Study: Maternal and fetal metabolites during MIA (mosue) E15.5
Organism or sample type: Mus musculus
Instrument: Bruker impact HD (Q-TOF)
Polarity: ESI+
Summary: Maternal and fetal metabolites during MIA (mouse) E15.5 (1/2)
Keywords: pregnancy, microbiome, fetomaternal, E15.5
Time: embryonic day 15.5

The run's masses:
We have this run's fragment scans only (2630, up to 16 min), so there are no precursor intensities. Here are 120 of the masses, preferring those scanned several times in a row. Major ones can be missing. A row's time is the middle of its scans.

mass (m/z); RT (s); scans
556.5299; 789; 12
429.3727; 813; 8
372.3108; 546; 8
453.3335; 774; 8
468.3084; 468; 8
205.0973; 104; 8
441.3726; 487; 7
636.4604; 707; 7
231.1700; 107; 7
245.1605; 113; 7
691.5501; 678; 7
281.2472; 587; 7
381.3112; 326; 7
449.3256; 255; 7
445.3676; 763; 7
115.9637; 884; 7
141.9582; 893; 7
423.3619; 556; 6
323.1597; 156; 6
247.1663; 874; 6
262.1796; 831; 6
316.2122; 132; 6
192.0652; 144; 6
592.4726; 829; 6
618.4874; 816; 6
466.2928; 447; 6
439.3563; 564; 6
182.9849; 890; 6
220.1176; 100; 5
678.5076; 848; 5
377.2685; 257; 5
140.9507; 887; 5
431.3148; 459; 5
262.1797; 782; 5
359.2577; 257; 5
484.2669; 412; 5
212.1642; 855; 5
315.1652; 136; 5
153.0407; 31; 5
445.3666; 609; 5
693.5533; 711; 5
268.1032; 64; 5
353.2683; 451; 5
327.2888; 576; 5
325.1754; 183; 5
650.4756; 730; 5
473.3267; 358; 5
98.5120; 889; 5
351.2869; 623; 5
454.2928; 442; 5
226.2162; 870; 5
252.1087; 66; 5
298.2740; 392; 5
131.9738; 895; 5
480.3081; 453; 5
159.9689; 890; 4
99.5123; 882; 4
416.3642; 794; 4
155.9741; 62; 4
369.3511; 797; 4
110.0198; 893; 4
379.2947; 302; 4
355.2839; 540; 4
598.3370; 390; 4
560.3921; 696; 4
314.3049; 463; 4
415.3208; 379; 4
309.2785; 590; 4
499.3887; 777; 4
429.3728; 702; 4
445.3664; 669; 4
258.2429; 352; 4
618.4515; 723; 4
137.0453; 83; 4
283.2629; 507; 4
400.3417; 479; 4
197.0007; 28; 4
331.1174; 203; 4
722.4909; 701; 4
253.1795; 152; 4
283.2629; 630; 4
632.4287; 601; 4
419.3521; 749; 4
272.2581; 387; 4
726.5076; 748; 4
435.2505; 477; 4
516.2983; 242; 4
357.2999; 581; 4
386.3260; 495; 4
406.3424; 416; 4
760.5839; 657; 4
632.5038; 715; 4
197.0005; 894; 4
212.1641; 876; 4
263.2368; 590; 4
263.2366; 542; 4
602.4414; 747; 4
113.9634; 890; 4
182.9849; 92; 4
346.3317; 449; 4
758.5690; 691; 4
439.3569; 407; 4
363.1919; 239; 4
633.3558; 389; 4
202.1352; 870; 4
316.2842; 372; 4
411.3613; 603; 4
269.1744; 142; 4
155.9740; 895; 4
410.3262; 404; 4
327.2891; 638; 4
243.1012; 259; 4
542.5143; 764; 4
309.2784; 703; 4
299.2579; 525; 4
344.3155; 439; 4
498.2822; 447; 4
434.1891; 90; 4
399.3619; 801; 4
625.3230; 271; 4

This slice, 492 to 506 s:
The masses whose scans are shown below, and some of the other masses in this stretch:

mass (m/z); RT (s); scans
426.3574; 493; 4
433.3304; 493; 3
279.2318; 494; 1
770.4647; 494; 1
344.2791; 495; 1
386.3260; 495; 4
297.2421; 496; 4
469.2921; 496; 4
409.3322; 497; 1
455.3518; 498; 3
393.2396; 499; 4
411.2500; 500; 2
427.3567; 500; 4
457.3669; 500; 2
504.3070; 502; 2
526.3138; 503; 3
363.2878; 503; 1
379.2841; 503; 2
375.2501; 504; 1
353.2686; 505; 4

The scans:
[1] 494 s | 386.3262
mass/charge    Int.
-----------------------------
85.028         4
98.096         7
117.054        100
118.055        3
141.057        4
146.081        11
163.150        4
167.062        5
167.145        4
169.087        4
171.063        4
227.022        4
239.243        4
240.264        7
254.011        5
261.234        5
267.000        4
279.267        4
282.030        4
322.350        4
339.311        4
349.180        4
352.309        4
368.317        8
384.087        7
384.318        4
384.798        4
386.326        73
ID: Composition C22H44NO4+; not identified further. Estimated probability 0.98.
Peak assignments:
  m/z 85.028 C4H5O2+
  m/z 98.096 C6H12N+
  m/z 117.054 C5H9O3+
  m/z 146.081 C6H12NO3+
  m/z 386.326 precursor

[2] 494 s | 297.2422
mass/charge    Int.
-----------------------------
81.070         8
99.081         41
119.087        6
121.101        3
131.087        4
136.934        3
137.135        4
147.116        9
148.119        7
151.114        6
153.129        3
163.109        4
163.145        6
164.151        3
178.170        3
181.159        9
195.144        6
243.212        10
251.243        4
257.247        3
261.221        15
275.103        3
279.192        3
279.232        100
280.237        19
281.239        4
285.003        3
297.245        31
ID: Composition C18H33O3+; not identified further. A better scan would help confirm this. Estimated probability 0.98.
Peak assignments:
  m/z 81.070 C6H9+
  m/z 99.081 C6H11O+
  m/z 147.116 C11H15+
  m/z 261.221 C18H29O+ loss of 2 H2O
  m/z 279.232 C18H31O2+ loss of H2O
  m/z 297.245 precursor

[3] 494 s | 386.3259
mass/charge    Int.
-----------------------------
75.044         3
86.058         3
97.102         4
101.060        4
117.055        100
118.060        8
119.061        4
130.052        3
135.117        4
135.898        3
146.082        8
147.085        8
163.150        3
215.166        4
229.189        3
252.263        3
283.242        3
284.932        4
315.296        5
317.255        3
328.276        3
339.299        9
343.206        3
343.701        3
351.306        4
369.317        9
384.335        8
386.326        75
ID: Ion formula probably C22H44NO4+. Estimated probability 0.86.
Peak assignments:
  m/z 101.060 C5H9O2+
  m/z 117.055 C5H9O3+
  m/z 135.117 C10H15+
  m/z 386.326 precursor

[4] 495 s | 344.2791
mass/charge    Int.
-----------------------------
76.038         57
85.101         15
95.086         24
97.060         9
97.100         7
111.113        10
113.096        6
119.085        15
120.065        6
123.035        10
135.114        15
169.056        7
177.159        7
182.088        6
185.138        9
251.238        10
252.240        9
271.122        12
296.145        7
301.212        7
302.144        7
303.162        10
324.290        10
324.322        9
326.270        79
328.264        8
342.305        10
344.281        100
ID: Small ions: 120.065 C4H10NO3+, 113.096 C7H13O+, 95.086 C7H11+, 85.101 C6H13+.

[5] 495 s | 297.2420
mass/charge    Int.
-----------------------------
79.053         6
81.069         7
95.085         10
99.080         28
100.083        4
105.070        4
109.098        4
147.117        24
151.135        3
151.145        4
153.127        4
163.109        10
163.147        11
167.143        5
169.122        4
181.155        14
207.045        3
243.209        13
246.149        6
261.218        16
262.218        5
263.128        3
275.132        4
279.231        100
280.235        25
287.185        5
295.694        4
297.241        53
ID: C18H33O3+; most likely C18H32O3 as [M+H]+. No structure assigned. Estimated probability 0.92. Class: Fatty Acyls.
Peak assignments:
  m/z 79.053 C6H7+
  m/z 81.069 C6H9+
  m/z 95.085 C7H11+
  m/z 99.080 C6H11O+
  m/z 105.070 C8H9+
  m/z 147.117 C11H15+
  m/z 167.143 C11H19O+
  m/z 243.209 C18H27+ loss of 3 H2O
  m/z 279.231 C18H31O2+ loss of H2O
  m/z 297.241 precursor

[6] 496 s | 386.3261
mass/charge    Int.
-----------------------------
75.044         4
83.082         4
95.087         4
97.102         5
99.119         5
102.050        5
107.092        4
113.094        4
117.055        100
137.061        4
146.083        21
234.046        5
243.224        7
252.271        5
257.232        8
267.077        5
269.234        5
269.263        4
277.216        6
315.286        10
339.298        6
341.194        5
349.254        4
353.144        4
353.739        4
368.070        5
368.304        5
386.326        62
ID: Ion formula probably C22H44NO4+. Estimated probability 0.87.
Peak assignments:
  m/z 117.055 C5H9O3+
  m/z 386.326 precursor

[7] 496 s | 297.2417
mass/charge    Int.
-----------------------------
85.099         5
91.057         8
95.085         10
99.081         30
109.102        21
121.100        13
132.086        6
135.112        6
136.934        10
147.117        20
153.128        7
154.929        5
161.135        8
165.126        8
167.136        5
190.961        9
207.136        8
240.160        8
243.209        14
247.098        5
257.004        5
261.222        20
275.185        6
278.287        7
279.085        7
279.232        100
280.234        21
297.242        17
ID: Composition C18H33O3+; not identified further. Estimated probability 1.00.
Peak assignments:
  m/z 95.085 C7H11+
  m/z 99.081 C6H11O+
  m/z 147.117 C11H15+
  m/z 153.128 C10H17O+
  m/z 261.222 C18H29O+ loss of 2 H2O
  m/z 279.232 C18H31O2+ loss of H2O
  m/z 297.242 precursor

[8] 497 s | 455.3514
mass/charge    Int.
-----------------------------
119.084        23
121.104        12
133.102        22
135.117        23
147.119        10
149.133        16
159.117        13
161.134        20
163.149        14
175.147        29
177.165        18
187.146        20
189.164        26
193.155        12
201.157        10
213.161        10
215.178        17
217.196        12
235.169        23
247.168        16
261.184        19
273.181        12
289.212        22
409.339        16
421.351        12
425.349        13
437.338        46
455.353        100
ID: Composition C30H47O3+; not identified further.

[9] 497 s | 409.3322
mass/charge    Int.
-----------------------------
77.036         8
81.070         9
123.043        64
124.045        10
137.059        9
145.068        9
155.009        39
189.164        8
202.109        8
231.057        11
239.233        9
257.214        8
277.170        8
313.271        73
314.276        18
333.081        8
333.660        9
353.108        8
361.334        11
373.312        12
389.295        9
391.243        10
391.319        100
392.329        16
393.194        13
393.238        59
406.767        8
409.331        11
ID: Neutral losses: 2 H2O to 373.312. Small ions: 81.070 C6H9+.

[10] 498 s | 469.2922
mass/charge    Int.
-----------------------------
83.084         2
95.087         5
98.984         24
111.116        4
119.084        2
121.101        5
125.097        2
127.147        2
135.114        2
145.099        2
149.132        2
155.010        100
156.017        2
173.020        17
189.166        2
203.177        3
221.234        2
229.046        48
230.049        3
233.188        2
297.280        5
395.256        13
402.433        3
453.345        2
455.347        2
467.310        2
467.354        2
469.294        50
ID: [M+H]+ of LPG O-16:1, C22H45O8P. Estimated probability 0.91.
Peak assignments:
  m/z 98.984 H4O4P+
  m/z 121.101 C9H13+
  m/z 155.010 C3H8O5P+
  m/z 173.020 C3H10O6P+
  m/z 229.046 C6H14O7P+
  m/z 395.256 C19H40O6P+ loss of C3H6O2
  m/z 469.294 precursor

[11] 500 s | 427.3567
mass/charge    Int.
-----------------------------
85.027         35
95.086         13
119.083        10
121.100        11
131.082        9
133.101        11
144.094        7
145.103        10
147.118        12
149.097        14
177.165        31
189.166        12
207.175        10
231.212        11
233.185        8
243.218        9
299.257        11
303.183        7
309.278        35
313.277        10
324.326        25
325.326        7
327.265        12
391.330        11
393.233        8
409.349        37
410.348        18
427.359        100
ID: Small ions: 133.101 C10H13+, 131.082 C5H11N2O2+, 95.086 C7H11+.

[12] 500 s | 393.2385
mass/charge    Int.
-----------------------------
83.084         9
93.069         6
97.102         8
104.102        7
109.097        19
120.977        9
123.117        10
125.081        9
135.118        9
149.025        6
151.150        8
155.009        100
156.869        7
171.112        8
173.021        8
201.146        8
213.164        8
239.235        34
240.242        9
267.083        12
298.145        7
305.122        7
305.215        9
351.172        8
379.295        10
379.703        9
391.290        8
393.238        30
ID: C19H38O6P+; most likely C19H37O6P as [M+H]+. No structure assigned. A better scan would help confirm this. Estimated probability 0.76.
Candidates for C19H37O6P [M+H]+, with the chance of each:
  0.27 CPA(16:0/0:0), CCCCCCCCCCCCCCCC(=O)OCC1COP(=O)(O)O1
  0.73 none of these
Peak assignments:
  m/z 97.102 C7H13+
  m/z 123.117 C9H15+
  m/z 155.009 C3H8O5P+
  m/z 173.021 C3H10O6P+
  m/z 213.164 C16H21+
  m/z 393.238 precursor

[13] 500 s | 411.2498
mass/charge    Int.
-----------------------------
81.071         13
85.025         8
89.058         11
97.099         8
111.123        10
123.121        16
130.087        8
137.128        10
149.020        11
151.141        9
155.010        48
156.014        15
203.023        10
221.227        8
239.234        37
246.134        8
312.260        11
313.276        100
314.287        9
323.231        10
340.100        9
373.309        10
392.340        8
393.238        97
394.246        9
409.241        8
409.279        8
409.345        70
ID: Ion formula probably C19H40O7P+.

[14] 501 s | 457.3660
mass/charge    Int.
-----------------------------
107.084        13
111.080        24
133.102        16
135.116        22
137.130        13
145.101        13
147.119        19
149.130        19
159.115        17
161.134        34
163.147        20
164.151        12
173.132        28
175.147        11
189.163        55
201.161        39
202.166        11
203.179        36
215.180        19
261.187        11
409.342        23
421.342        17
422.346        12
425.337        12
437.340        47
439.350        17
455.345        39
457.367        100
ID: Ion formula probably C30H49O3+.

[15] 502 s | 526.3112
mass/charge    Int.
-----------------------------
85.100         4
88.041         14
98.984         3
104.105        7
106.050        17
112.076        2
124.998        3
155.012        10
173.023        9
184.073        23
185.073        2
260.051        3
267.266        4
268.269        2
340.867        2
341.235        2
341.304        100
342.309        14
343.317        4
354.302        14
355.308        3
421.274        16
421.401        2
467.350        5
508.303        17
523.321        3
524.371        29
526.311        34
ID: [M+H]+ of LPS 18:0, C24H48NO9P. Estimated probability 0.90.
Peak assignments:
  m/z 106.050 C3H8NO3+
  m/z 184.073 C5H15NO4P+
  m/z 341.304 C21H41O3+
  m/z 508.303 C24H47NO8P+ loss of H2O
  m/z 526.311 precursor

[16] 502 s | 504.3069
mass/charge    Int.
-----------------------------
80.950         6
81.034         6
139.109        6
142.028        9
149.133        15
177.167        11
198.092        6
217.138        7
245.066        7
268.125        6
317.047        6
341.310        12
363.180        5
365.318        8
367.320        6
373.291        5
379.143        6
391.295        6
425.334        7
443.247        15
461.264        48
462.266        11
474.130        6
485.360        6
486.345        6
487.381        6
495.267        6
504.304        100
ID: Small ions: 81.034 C5H5O+.

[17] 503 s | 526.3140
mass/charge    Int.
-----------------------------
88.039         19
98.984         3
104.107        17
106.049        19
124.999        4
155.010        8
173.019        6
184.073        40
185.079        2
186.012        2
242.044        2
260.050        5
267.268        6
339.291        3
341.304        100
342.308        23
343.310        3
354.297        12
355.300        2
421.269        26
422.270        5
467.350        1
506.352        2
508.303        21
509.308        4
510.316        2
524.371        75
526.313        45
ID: [M+H]+ of LPS 18:0, C24H48NO9P. Estimated probability 0.94.
Peak assignments:
  m/z 88.039 C3H6NO2+
  m/z 104.107 C5H14NO+
  m/z 106.049 C3H8NO3+
  m/z 124.999 C2H6O4P+
  m/z 155.010 C3H8O5P+
  m/z 184.073 C5H15NO4P+
  m/z 267.268 C18H35O+
  m/z 341.304 C21H41O3+
  m/z 508.303 C24H47NO8P+ loss of H2O
  m/z 526.313 precursor

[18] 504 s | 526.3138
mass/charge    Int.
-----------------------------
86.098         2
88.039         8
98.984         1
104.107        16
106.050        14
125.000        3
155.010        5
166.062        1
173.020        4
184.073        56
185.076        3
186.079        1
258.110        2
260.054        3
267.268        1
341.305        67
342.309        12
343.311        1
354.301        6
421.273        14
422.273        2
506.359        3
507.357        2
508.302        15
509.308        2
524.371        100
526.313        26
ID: Composition C24H49NO9P+; not identified further. Estimated probability 1.00. Class: Glycerophospholipids.
Peak assignments:
  m/z 88.039 C3H6NO2+
  m/z 104.107 C5H14NO+
  m/z 106.050 C3H8NO3+
  m/z 155.010 C3H8O5P+
  m/z 184.073 C5H15NO4P+
  m/z 341.305 C21H41O3+
  m/z 508.302 C24H47NO8P+ loss of H2O
  m/z 526.313 precursor

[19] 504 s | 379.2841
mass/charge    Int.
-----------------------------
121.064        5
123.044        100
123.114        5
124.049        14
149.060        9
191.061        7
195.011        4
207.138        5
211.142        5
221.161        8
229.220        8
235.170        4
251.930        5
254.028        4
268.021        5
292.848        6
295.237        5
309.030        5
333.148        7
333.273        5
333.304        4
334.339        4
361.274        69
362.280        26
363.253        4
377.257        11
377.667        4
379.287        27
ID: Neutral losses: H2O to 361.274. Candidate ion formulas, none certain: C23H39O4+ 0.94. If C23H39O4+: assigned product ions: 363.253 C22H35O4+, 361.274 C23H37O3+, 235.170 C15H23O2+, 207.138 C13H19O2+, 149.060 C9H9O2+, 123.044 C7H7O2+, 121.064 C8H9O+.

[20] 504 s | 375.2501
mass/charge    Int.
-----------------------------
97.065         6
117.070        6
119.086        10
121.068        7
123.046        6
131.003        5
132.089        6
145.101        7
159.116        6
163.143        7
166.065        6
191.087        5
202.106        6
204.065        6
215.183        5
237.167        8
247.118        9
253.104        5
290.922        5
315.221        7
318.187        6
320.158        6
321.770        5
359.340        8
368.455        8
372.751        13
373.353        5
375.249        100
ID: Composition C21H36NaO4+; not identified further. Another ion of the same compound would help confirm this.

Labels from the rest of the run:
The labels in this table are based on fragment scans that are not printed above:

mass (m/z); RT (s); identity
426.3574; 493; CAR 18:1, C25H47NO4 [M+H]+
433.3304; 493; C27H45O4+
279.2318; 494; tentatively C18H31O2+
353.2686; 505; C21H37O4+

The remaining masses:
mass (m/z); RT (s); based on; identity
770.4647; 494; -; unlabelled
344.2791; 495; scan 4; unlabelled
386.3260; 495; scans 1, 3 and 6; C22H44NO4+
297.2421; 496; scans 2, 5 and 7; probably C18H32O3 [M+H]+
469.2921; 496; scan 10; LPG O-16:1, C22H45O8P [M+H]+
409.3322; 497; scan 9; unlabelled
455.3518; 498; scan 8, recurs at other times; probably C30H47O3+ (perhaps background, or a peak's tail)
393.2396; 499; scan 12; probably C19H37O6P [M+H]+
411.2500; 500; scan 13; tentatively C19H40O7P+
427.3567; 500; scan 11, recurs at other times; unlabelled (perhaps background, or a peak's tail)
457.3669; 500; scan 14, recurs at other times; tentatively C30H49O3+ (perhaps background, or a peak's tail)
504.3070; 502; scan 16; unlabelled
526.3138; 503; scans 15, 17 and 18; LPS 18:0, C24H48NO9P [M+H]+
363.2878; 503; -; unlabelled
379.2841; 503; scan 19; unlabelled
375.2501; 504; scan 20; probably C21H36NaO4+